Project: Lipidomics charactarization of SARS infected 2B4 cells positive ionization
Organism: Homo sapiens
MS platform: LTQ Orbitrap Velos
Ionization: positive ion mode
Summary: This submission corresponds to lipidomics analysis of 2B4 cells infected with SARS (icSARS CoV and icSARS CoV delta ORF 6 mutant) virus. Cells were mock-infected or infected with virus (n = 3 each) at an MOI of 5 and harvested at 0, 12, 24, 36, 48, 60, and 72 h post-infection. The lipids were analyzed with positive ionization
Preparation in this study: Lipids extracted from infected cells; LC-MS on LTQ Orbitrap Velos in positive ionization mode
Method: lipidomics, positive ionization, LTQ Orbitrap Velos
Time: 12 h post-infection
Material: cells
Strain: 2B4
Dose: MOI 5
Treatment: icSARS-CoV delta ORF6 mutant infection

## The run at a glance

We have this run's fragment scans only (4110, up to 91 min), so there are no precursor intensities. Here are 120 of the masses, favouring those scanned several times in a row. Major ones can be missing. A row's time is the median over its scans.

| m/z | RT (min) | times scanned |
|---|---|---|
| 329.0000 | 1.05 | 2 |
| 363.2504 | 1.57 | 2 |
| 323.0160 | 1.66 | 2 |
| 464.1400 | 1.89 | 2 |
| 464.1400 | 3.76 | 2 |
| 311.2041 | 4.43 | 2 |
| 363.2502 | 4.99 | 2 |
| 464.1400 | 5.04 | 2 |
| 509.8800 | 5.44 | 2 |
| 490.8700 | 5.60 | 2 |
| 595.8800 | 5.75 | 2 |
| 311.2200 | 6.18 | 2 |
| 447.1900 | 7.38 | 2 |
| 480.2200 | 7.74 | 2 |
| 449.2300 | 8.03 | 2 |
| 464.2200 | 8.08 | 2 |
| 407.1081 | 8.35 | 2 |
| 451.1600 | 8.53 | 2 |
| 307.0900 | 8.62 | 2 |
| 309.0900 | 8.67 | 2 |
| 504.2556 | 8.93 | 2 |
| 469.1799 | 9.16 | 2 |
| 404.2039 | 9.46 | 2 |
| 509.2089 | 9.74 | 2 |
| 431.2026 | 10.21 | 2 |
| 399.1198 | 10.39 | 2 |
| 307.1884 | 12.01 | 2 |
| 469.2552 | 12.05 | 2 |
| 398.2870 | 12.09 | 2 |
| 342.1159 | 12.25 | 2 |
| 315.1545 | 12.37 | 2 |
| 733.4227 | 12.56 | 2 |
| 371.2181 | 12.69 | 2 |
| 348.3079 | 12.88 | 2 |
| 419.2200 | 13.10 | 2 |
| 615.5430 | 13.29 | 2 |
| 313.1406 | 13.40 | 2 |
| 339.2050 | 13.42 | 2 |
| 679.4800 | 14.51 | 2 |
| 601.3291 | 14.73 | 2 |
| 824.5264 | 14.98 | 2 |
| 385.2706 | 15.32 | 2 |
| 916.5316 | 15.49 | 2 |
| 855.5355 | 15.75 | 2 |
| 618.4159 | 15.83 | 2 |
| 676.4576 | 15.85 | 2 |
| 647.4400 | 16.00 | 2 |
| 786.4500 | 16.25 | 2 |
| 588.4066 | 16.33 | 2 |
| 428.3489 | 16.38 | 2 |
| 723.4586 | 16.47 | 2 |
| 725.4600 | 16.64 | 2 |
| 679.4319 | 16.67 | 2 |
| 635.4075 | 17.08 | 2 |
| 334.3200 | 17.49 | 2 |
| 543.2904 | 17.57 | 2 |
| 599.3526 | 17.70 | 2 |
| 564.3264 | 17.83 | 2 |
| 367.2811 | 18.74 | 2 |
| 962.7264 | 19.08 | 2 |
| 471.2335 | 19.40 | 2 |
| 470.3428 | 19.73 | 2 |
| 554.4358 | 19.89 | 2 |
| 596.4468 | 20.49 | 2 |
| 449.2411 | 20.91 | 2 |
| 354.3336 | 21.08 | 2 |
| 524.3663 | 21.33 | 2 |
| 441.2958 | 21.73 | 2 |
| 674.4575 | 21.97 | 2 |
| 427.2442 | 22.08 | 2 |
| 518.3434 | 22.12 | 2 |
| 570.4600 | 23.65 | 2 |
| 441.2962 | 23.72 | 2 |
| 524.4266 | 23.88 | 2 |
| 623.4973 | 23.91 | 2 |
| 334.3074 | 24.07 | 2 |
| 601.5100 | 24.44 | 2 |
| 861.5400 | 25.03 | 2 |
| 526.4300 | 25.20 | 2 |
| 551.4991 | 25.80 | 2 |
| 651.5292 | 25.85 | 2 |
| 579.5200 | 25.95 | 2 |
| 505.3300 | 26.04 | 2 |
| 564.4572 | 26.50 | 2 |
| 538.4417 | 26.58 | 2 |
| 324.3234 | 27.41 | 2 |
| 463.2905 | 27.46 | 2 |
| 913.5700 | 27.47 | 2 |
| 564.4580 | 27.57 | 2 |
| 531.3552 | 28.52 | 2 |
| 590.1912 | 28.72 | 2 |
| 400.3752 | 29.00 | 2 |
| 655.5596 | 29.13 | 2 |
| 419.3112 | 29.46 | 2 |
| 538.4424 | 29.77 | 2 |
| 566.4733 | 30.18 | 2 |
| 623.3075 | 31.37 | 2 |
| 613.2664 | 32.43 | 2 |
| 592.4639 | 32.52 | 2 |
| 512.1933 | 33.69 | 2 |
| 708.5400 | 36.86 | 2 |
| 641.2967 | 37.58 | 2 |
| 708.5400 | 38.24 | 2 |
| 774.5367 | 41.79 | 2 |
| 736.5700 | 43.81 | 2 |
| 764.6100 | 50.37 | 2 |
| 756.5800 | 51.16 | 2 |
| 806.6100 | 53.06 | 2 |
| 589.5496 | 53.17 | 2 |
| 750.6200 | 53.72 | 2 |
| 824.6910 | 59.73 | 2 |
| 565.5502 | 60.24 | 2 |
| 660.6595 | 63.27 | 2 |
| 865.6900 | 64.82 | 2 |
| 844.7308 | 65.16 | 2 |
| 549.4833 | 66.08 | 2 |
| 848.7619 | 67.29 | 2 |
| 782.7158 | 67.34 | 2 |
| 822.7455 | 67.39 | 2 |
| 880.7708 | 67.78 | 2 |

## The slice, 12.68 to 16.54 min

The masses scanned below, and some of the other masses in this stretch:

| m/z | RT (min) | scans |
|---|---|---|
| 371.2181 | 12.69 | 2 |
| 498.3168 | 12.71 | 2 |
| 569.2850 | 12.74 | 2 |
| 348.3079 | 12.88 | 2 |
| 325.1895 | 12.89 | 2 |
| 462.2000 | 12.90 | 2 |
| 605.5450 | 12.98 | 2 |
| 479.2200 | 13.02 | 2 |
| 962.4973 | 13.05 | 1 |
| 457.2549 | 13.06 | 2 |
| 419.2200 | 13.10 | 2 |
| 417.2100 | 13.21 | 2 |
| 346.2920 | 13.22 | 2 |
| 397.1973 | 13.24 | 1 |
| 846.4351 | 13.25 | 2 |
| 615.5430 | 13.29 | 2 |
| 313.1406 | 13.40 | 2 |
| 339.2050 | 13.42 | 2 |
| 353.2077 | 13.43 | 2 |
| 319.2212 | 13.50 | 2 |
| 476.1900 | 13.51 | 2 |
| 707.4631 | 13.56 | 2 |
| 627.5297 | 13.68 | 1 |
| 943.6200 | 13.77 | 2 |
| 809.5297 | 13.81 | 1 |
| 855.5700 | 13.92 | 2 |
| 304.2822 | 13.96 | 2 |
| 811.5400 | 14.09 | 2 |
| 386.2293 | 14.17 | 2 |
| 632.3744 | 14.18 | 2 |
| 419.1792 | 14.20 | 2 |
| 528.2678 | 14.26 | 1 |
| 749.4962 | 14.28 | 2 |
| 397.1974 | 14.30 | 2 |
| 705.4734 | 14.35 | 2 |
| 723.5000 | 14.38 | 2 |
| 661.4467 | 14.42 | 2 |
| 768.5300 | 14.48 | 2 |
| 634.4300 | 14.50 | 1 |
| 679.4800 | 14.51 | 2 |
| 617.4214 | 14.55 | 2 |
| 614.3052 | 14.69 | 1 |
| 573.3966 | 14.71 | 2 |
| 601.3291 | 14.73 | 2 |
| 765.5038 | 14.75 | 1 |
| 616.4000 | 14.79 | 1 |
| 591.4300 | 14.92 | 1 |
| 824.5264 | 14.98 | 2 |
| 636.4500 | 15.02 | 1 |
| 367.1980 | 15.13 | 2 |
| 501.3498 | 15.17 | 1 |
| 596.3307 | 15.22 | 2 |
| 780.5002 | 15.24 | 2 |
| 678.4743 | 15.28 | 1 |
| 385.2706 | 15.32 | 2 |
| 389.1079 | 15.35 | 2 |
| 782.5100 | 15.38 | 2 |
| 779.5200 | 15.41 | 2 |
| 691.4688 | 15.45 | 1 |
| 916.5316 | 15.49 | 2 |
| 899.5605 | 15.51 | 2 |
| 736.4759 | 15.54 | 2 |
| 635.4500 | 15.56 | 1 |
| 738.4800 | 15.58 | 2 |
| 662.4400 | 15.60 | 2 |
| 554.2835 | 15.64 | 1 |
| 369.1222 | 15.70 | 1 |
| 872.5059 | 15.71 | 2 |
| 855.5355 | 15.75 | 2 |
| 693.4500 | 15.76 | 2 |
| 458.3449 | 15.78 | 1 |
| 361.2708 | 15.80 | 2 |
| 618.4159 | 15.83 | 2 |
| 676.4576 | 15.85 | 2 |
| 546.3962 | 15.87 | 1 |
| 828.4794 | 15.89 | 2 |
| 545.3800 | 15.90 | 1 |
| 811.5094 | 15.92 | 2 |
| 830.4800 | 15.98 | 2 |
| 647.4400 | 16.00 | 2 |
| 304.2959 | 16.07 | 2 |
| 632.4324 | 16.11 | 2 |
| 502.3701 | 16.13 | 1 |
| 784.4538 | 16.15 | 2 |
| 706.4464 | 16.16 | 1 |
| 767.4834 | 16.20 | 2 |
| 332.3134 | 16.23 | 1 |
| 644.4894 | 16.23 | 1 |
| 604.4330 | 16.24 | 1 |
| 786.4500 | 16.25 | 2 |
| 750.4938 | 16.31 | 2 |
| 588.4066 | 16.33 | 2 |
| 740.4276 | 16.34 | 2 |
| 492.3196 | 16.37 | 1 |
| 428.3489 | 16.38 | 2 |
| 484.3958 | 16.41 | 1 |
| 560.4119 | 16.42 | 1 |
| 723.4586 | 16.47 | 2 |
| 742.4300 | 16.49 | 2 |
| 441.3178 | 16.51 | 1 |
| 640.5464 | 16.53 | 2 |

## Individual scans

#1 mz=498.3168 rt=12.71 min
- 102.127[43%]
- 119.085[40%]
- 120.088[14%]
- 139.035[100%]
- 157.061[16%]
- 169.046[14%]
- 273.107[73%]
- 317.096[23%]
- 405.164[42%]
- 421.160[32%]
By mass alone: 119.085 C9H11+, 102.127 C6H16N+.

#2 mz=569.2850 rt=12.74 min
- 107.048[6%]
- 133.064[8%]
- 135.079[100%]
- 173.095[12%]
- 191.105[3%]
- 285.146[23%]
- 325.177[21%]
[M+H]+ of C36H40O6; a weak lead is CC(C)(c1ccc(O)cc1)c1ccc(OCC(O)COc2ccc(C(C)(C)c3ccc(OCC4CO4)cc3)cc2)cc1 or something close to it. Confidence 0.51. Likely class: Benzene and substituted derivatives.
Fragment ions: 107.048: C7H7O+ | 133.064: C9H9O+ | 135.079: C9H11O+ | 173.095: C12H13O+ | 285.146: C18H21O3+ | 325.177: C21H25O3+

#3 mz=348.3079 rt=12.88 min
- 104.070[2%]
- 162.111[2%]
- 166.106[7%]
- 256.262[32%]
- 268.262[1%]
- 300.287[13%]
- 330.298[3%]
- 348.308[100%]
C19H42NO4+; most likely C19H41NO4 as [M+H]+. No structure assigned. Confidence 0.84. Likely class: Organonitrogen compounds.
Fragment ions: 104.070: C4H10NO2+ | 162.111: C7H16NO3+ | 166.106: C6H16NO4+ | 256.262: C16H34NO+ | 300.287: C18H38NO2+ | 330.298: C19H40NO3+ | 348.308: precursor
Ranked candidates for C19H41NO4 [M+H]+: CCCCCCCCCCCCC[N+]([O-])(CCO)CCOCCO (in silico) (20%) | none of these (80%)

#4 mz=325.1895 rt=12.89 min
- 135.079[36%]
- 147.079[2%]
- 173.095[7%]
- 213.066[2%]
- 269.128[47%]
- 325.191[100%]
Ranked ion formulas (unconfirmed): C18H30O3P+, score 0.20. Precursor loses C4H8 to 269.128. By mass alone: 135.079 C9H11O+.

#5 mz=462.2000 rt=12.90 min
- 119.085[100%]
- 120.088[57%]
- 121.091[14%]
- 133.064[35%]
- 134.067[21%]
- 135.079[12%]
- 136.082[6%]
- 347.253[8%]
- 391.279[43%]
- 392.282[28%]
Ion formula probably C26H28N3O5+. This scan alone may not settle the call. Confidence 0.76.
Fragment ions: 119.085: C9H11+ | 133.064: C9H9O+ | 135.079: C9H11O+

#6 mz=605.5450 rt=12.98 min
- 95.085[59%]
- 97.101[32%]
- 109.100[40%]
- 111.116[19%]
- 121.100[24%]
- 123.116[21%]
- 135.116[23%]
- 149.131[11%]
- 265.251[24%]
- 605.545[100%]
Ion formula C39H73O4+; adduct and structure open. Confidence 0.96. Likely class: Glycerolipids.
Fragment ions: 95.085: C7H11+ | 97.101: C7H13+ | 109.100: C8H13+ | 111.116: C8H15+ | 121.100: C9H13+ | 123.116: C9H15+ | 135.116: C10H15+ | 149.131: C11H17+ | 265.251: C18H33O+ | 605.545: precursor

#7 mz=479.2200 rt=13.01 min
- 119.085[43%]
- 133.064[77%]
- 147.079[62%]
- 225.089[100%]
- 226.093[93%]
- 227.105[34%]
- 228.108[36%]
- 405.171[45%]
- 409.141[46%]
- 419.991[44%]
Ranked ion formulas (unconfirmed): C20H35N2O11+, score 0.17. By mass alone: 119.085 C9H11+.

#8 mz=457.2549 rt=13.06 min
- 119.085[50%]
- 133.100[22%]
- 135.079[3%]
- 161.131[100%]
Ion formula probably C27H37O6+. This scan alone may not settle the call. Confidence 0.69.
Fragment ions: 119.085: C9H11+ | 133.100: C10H13+ | 161.131: C12H17+

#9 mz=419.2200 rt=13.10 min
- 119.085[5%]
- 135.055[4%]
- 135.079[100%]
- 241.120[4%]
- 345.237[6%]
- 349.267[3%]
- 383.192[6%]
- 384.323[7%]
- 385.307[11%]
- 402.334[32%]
By mass alone: 135.079 C9H11O+, 119.085 C9H11+.

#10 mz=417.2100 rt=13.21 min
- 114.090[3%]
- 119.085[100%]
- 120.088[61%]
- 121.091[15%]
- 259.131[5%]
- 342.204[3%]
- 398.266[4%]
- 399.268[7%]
Ranked ion formulas (unconfirmed): C21H29N4O5+, score 0.13. By mass alone: 119.085 C9H11+.

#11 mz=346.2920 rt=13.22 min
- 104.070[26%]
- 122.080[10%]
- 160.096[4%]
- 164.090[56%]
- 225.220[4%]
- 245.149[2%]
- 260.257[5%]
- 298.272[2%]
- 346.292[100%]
Ion formula C19H40NO4+; adduct and structure open. Confidence 0.94.
Fragment ions: 104.070: C4H10NO2+ | 122.080: C4H12NO3+ | 160.096: C7H14NO3+ | 164.090: C6H14NO4+ | 225.220: C15H29O+ | 260.257: C15H34NO2+ | 346.292: precursor

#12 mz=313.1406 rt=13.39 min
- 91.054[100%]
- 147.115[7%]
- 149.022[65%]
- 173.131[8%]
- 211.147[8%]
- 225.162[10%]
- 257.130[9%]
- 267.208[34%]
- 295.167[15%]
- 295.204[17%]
[M+H]+ of C19H20O4; probably Benzyl butyl phthalate, CCCCOC(=O)c1ccccc1C(=O)OCc1ccccc1 or a near isomer. Confidence 0.71. Likely class: Benzene and substituted derivatives.
Fragment ions: 91.054: C7H7+ | 147.115: C11H15+ | 149.022: C8H5O3+ | 173.131: C13H17+ | 211.147: C16H19+ | 225.162: C17H21+

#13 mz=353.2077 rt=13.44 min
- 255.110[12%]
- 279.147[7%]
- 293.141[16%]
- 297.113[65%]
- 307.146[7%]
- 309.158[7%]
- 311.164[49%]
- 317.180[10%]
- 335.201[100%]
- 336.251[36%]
Ion formula probably C23H29O3+. This scan alone may not settle the call.

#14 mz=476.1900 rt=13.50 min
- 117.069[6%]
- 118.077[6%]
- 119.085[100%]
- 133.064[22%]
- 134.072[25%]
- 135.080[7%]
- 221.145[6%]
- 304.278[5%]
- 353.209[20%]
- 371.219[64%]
Ranked ion formulas (unconfirmed): C19H37NNaO7P2+, score 0.62; C23H31N3O6P+, score 0.37. If right, neutral C19H37NO7P2, [M+Na]+. Assuming C19H37NNaO7P2+: fragment formulas: 135.080 C9H11O+, 133.064 C9H9O+, 119.085 C9H11+, 117.069 C9H9+.

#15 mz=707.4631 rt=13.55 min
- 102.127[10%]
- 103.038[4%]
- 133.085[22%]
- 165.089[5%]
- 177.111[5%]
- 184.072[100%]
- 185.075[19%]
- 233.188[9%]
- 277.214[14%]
By mass alone: 133.085 C6H13O3+, 102.127 C6H16N+. Possible markers: 133.085 (polyethylene glycol unit).

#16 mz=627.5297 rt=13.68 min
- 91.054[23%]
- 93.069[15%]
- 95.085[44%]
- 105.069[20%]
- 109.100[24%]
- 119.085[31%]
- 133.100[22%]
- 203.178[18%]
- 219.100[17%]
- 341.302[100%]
C41H71O4+; most likely C41H72O5 as [M+H-H2O]+. No structure assigned. Confidence 0.95. Likely class: Glycerolipids.
Fragment ions: 91.054: C7H7+ | 93.069: C7H9+ | 95.085: C7H11+ | 105.069: C8H9+ | 109.100: C8H13+ | 119.085: C9H11+ | 133.100: C10H13+ | 203.178: C15H23+ | 219.100: C13H15O3+ | 341.302: C21H41O3+

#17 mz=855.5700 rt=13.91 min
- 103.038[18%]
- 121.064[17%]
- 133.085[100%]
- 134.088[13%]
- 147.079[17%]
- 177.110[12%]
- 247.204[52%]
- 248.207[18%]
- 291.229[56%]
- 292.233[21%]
By mass alone: 133.085 C6H13O3+, 103.038 C4H7O3+. Possible markers: 133.085 (polyethylene glycol unit).

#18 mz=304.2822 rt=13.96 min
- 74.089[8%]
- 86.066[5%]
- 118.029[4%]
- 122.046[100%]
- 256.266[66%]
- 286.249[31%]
Ion formula probably C17H38NO3+. This scan alone may not settle the call.

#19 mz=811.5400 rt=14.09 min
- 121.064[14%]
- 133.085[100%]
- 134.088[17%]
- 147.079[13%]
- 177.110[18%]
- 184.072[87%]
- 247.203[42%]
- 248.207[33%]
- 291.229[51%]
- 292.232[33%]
By mass alone: 121.064 C8H9O+.

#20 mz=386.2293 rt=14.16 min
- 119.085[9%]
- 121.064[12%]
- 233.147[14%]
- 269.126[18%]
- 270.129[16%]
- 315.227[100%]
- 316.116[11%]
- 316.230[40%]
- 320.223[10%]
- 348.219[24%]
Ion formula probably C23H32NO4+. This scan alone may not settle the call.

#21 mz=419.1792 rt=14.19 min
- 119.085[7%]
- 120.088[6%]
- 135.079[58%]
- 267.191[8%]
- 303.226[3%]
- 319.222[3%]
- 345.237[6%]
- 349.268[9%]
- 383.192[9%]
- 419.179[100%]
Ion formula probably C24H28NaO5+. Confidence 0.69.
Fragment ions: 119.085: C9H11+ | 135.079: C9H11O+ | 419.179: precursor
Ranked candidates for C24H28O5 [M+Na]+: C#CCOCC(O)COc1ccc(C(C)(C)c2ccc(OCC3CO3)cc2)cc1 (49%) | none of these (51%)

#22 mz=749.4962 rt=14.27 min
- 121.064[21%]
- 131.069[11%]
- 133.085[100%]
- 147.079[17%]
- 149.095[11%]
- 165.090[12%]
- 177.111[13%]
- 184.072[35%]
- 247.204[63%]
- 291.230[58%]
Ranked ion formulas (unconfirmed): C39H73O13+, score 0.24. By mass alone: 133.085 C6H13O3+. Possible markers: 133.085 (polyethylene glycol unit).

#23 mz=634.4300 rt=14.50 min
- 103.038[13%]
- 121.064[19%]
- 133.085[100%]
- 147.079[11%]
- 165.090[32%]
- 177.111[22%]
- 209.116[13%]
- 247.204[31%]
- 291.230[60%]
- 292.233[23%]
By mass alone: 133.085 C6H13O3+, 121.064 C8H9O+, 103.038 C4H7O3+. Possible markers: 133.085 (polyethylene glycol unit).

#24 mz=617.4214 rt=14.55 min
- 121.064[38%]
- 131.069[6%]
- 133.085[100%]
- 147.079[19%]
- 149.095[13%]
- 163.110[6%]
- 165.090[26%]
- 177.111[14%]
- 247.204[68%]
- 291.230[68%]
Tentative: Nonoxynol-9 (C33H60O10, [M+H]+), CCCCCCCCCc1ccc(OCCOCCOCCOCCOCCOCCOCCOCCOCCO)cc1, or a close isomer. Compound class: Benzenoids > Phenol ethers.
Fragment ions: 121.064: C8H9O+ | 133.085: C6H13O3+ | 147.079: C10H11O+ | 149.095: C10H13O+ | 165.090: C10H13O2+ | 177.111: C8H17O4+ | 247.204: C17H27O+ | 291.230: C19H31O2+

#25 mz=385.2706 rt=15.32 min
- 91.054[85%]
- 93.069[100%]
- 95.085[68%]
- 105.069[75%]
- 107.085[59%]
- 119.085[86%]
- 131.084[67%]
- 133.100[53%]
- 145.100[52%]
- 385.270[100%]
Ion formula C25H37O3+; adduct and structure open. Confidence 1.00.
Fragment ions: 91.054: C7H7+ | 93.069: C7H9+ | 95.085: C7H11+ | 105.069: C8H9+ | 107.085: C8H11+ | 119.085: C9H11+ | 131.084: C10H11+ | 133.100: C10H13+ | 145.100: C11H13+ | 385.270: precursor

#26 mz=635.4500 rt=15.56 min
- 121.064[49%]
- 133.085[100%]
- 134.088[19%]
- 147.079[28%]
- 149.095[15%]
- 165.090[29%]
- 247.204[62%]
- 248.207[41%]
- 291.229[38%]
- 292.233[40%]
By mass alone: 133.085 C6H13O3+, 121.064 C8H9O+. Possible markers: 133.085 (polyethylene glycol unit).

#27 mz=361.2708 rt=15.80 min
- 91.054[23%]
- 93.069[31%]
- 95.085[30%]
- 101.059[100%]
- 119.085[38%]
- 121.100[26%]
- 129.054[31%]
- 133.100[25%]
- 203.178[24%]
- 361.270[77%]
Ion formula C23H37O3+; adduct and structure open. Confidence 1.00.
Fragment ions: 91.054: C7H7+ | 93.069: C7H9+ | 95.085: C7H11+ | 101.059: C5H9O2+ | 119.085: C9H11+ | 121.100: C9H13+ | 129.054: C6H9O3+ | 133.100: C10H13+ | 203.178: C15H23+ | 361.270: precursor

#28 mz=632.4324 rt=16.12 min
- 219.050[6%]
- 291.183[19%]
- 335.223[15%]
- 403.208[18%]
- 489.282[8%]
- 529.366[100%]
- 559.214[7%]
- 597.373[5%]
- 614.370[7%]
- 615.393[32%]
Ion formula probably C33H62NO10+. This scan alone may not settle the call.

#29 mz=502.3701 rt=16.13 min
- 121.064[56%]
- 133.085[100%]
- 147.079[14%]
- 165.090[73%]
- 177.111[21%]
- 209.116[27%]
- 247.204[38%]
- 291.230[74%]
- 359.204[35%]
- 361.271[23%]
[M+NH4]+ of C27H48O7; a weak lead is CCCCCCCCCc1ccc(OCCOCCOCCOCCOCCOCCO)cc1 or something close to it. Confidence 0.51. Likely class: Benzene and substituted derivatives.
Fragment ions: 121.064: C8H9O+ | 147.079: C10H11O+ | 165.090: C10H13O2+ | 209.116: C12H17O3+ | 247.204: C17H27O+ | 359.204: C18H31O7+
Ranked candidates for C27H48O7 [M+NH4]+: CCCCCCCCCc1ccc(OCCOCCOCCOCCOCCOCCO)cc1 (37%) | CCCCCCC(C)(C)c1ccc(OCCOCCOCCOCCOCCOCCO)cc1 (29%) | CCC(C)CCC(CC)c1ccc(OCCOCCOCCOCCOCCOCCO)cc1 (4%) | none of these (30%)

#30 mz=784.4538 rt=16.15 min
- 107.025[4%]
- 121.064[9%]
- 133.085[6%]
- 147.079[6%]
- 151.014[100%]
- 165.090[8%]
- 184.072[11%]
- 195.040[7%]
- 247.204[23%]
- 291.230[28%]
By mass alone: 133.085 C6H13O3+, 121.064 C8H9O+.

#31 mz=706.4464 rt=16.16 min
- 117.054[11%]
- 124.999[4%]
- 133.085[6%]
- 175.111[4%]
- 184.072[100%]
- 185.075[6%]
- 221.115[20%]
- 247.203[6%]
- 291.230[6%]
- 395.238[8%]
By mass alone: 133.085 C6H13O3+, 117.054 C5H9O3+.

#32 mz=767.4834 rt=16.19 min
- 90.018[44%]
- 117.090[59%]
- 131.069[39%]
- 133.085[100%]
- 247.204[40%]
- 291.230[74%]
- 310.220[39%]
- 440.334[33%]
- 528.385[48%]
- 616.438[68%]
By mass alone: 133.085 C6H13O3+, 131.069 C6H11O3+, 117.090 C6H13O2+. Possible markers: 133.085 (polyethylene glycol unit).

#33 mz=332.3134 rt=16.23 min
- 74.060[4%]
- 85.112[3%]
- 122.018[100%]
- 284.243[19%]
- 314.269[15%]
Ion formula C19H42NO3+; adduct and structure open. This scan alone may not settle the call. Much of the strong signal is not assigned to this ion.

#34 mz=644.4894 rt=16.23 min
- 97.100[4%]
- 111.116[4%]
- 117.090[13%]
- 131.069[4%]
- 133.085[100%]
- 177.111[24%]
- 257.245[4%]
[M+NH4]+ of C32H66O11; a weak lead is CCCCCCCCCCCCOCCOCCOCCOCCOCCOCCOCCOCCOCCOCCO or something close to it. Confidence 0.70. Likely class: Organooxygen compounds.
Fragment ions: 97.100: C7H13+ | 117.090: C6H13O2+ | 131.069: C6H11O3+ | 133.085: C6H13O3+ | 177.111: C8H17O4+

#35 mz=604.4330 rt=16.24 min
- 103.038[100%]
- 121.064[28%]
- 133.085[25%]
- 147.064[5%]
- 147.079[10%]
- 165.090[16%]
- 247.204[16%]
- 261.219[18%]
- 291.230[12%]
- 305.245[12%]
C32H62NO9+; most likely C32H58O9 as [M+NH4]+. No structure assigned. Confidence 0.80.
Fragment ions: 103.038: C4H7O3+ | 121.064: C8H9O+ | 147.064: C6H11O4+ | 147.079: C10H11O+ | 165.090: C10H13O2+ | 247.204: C17H27O+ | 261.219: C18H29O+ | 291.230: C19H31O2+ | 305.245: C20H33O2+
Ranked candidates for C32H58O9 [M+NH4]+: CCCCCCCCCCc1ccc(OCCOCCOCCOCCOCCOCCOCCOCCO)cc1 (in silico) (12%) | none of these (88%)

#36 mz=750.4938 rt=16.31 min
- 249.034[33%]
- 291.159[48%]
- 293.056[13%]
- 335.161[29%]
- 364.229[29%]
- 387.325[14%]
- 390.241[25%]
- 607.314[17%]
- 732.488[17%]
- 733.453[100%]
Ion formula C38H72NO13+; adduct and structure open. This scan alone may not settle the call.

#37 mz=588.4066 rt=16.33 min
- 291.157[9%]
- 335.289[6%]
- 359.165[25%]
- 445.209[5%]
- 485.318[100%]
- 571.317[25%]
Ion formula probably C31H58NO9+. This scan alone may not settle the call.

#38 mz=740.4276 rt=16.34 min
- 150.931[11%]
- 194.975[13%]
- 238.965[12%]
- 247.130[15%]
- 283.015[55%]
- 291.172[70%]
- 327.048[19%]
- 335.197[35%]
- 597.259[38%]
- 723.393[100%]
Ranked ion formulas (unconfirmed): C35H67NO13P+, score 0.10.

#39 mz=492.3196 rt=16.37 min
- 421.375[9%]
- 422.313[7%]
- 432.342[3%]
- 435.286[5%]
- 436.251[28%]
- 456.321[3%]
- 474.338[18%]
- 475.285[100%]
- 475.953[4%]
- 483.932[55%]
Ion formula probably C28H47NO4P+. This ion alone may not settle the call. Much of the strong signal is not assigned to this ion.

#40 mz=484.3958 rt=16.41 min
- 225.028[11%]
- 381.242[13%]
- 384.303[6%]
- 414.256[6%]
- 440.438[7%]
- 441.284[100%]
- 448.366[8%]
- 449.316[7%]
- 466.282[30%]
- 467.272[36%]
Ion formula probably C28H54NO5+. This scan alone may not settle the call. Much of the strong signal is not assigned to this ion.

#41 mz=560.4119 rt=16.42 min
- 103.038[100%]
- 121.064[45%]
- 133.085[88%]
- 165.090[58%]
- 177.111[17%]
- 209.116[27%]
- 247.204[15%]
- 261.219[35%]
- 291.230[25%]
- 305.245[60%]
Ion formula probably C30H58NO8+. Confidence 0.59.
Fragment ions: 103.038: C4H7O3+ | 121.064: C8H9O+ | 165.090: C10H13O2+ | 209.116: C12H17O3+ | 247.204: C17H27O+ | 261.219: C18H29O+ | 291.230: C19H31O2+ | 305.245: C20H33O2+
Ranked candidates for C30H54O8 [M+NH4]+: CCCCCCCCCCc1ccc(OCCOCCOCCOCCOCCOCCOCCO)cc1 (in silico) (7%) | CCCCCCCC(C)(C)c1ccc(OCCOCCOCCOCCOCCOCCOCCO)cc1 (in silico) (3%) | none of these (90%)

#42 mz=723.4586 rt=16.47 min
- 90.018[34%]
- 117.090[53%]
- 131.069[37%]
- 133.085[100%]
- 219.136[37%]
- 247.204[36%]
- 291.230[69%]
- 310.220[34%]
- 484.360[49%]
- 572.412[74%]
Ranked ion formulas (unconfirmed): C35H67N2O13+, score 0.12. By mass alone: 133.085 C6H13O3+, 117.090 C6H13O2+. Possible markers: 133.085 (polyethylene glycol unit).

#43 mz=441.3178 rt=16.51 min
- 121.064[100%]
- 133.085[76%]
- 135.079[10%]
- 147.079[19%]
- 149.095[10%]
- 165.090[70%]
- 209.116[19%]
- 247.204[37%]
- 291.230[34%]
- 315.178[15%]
[M+H]+ of C25H44O6; a weak lead is CCCCCCCCCc1ccc(OCCOCCOCCOCCOCCO)cc1 or something close to it. Confidence 0.52. Likely class: Phenol ethers.
Fragment ions: 121.064: C8H9O+ | 135.079: C9H11O+ | 147.079: C10H11O+ | 149.095: C10H13O+ | 165.090: C10H13O2+ | 209.116: C12H17O3+ | 247.204: C17H27O+ | 291.230: C19H31O2+ | 315.178: C16H27O6+
Ranked candidates for C25H44O6 [M+H]+: CCCCCCCCCc1ccc(OCCOCCOCCOCCOCCO)cc1 (11%) | CCCCCCC(C)(C)c1ccc(OCCOCCOCCOCCOCCO)cc1 (9%) | CCC(C)CCC(CC)c1ccc(OCCOCCOCCOCCOCCO)cc1 (4%) | none of these (76%)

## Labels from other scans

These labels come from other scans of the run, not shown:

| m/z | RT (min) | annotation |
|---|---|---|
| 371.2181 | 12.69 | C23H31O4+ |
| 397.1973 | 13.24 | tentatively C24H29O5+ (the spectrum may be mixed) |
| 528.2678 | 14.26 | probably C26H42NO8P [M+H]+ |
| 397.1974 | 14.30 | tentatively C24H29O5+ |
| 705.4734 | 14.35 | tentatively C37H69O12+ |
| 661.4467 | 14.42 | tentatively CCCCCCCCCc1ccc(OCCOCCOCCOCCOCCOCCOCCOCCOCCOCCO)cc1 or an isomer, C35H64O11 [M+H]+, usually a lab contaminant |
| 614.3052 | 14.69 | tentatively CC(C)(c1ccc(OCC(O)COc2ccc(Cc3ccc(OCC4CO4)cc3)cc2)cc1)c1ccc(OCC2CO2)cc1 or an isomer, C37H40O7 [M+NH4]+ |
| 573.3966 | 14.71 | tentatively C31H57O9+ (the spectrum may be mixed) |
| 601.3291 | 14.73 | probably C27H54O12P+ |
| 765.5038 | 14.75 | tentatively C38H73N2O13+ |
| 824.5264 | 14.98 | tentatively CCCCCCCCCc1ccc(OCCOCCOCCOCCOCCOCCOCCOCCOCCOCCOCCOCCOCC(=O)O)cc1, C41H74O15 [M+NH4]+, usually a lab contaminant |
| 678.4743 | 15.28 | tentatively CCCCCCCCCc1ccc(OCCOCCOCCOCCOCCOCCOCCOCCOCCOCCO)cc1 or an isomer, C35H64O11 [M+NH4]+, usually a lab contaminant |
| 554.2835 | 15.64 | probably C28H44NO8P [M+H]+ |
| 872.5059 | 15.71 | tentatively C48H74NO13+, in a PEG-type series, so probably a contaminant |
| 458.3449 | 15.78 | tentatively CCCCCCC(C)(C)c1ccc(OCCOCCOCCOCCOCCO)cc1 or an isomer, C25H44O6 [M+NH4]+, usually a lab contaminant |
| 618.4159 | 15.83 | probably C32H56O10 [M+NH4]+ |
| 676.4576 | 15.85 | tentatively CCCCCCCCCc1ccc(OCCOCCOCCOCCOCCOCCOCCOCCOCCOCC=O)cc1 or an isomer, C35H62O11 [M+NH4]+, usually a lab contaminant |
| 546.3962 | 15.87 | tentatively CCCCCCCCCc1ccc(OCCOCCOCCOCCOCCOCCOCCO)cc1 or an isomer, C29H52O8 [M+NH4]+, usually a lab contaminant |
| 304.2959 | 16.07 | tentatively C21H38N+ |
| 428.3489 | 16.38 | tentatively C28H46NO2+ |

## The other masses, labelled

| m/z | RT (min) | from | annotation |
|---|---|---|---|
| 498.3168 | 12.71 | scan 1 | unknown |
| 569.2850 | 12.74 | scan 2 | tentatively CC(C)(c1ccc(O)cc1)c1ccc(OCC(O)COc2ccc(C(C)(C)c3ccc(OCC4CO4)cc3)cc2)cc1 or an isomer, C36H40O6 [M+H]+, usually a lab contaminant |
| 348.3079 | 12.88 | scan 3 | probably C19H41NO4 [M+H]+ |
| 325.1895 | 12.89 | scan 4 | unknown |
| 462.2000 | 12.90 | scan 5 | tentatively C26H28N3O5+ |
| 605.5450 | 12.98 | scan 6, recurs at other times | C39H73O4+ (perhaps background, or a peak's tail) |
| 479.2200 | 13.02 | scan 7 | unknown |
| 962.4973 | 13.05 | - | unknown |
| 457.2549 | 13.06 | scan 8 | tentatively C27H37O6+ |
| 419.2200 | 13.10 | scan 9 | unknown |
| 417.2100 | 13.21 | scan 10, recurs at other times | unknown (perhaps background, or a peak's tail) |
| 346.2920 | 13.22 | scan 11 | C19H40NO4+ |
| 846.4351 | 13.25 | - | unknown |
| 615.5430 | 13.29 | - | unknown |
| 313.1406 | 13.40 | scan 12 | likely Benzyl butyl phthalate or an isomer, C19H20O4 [M+H]+, usually a lab contaminant |
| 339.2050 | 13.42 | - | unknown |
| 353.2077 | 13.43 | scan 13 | tentatively C23H29O3+ |
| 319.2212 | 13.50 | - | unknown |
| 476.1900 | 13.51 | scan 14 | unknown |
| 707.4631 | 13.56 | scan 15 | unknown |
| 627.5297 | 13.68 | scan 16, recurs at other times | probably C41H72O5 [M+H-H2O]+ (perhaps background, or a peak's tail) |
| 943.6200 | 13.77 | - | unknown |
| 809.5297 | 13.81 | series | probably a PEG-type polymer or detergent, in a series 44.026 Da apart in neutral mass |
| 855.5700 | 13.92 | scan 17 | unknown |
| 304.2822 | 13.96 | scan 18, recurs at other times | tentatively C17H38NO3+ (perhaps background, or a peak's tail) |
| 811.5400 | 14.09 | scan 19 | unknown |
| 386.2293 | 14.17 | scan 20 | tentatively C23H32NO4+ |
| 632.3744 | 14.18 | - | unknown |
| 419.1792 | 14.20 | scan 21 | tentatively C24H28NaO5+ |
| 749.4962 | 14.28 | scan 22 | unknown |
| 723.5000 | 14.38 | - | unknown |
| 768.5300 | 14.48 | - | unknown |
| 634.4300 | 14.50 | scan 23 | unknown |
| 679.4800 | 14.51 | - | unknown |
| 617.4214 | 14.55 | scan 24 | tentatively Nonoxynol-9 or an isomer, C33H60O10 [M+H]+, usually a lab contaminant |
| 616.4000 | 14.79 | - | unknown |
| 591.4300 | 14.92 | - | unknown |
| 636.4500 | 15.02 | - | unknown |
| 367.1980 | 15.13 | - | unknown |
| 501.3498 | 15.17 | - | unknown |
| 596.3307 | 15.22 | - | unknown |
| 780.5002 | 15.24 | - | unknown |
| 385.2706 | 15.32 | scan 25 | C25H37O3+ |
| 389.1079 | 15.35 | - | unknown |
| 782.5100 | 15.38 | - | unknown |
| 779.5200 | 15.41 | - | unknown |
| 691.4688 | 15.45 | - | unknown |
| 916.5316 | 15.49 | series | probably a PEG-type polymer or detergent, in a series 44.026 Da apart in neutral mass |
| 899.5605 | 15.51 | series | probably a PEG-type polymer or detergent, in a series 44.026 Da apart in neutral mass |
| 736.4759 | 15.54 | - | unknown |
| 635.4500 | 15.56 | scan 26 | unknown |
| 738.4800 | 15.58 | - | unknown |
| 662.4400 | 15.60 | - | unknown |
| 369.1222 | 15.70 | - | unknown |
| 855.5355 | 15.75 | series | probably a PEG-type polymer or detergent, in a series 44.026 Da apart in neutral mass |
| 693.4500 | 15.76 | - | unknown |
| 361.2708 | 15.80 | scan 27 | C23H37O3+ |
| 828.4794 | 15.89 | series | probably a PEG-type polymer or detergent, in a series 44.026 Da apart in neutral mass |
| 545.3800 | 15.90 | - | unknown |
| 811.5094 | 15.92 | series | probably a PEG-type polymer or detergent, in a series 44.026 Da apart in neutral mass |
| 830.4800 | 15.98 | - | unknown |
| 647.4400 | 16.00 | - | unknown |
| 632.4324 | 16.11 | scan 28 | tentatively C33H62NO10+, in a PEG-type series, so probably a contaminant |
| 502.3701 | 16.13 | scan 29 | tentatively CCCCCCCCCc1ccc(OCCOCCOCCOCCOCCOCCO)cc1 or an isomer, C27H48O7 [M+NH4]+, usually a lab contaminant |
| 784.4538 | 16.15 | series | probably a PEG-type polymer or detergent, in a series 44.026 Da apart in neutral mass |
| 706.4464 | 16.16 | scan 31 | unknown |
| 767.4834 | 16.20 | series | probably a PEG-type polymer or detergent, in a series 44.026 Da apart in neutral mass |
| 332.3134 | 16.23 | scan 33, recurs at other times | probably C19H42NO3+ (the spectrum may be mixed) (perhaps background, or a peak's tail) |
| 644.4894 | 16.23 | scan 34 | tentatively CCCCCCCCCCCCOCCOCCOCCOCCOCCOCCOCCOCCOCCOCCO or an isomer, C32H66O11 [M+NH4]+, usually a lab contaminant |
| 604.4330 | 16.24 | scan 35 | probably C32H58O9 [M+NH4]+ |
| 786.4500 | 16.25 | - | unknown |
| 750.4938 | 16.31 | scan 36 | probably C38H72NO13+ |
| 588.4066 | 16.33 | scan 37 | tentatively C31H58NO9+, in a PEG-type series, so probably a contaminant |
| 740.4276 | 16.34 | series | probably a PEG-type polymer or detergent, in a series 44.026 Da apart in neutral mass |
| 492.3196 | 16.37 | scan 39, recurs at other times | tentatively C28H47NO4P+ (the spectrum may be mixed) (perhaps background, or a peak's tail) |
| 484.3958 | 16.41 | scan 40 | tentatively C28H54NO5+ (the spectrum may be mixed) |
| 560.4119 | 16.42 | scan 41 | tentatively C30H58NO8+ |
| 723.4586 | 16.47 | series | probably a PEG-type polymer or detergent, in a series 44.026 Da apart in neutral mass |
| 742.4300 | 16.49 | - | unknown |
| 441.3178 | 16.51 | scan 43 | tentatively CCCCCCCCCc1ccc(OCCOCCOCCOCCOCCO)cc1 or an isomer, C25H44O6 [M+H]+, usually a lab contaminant |
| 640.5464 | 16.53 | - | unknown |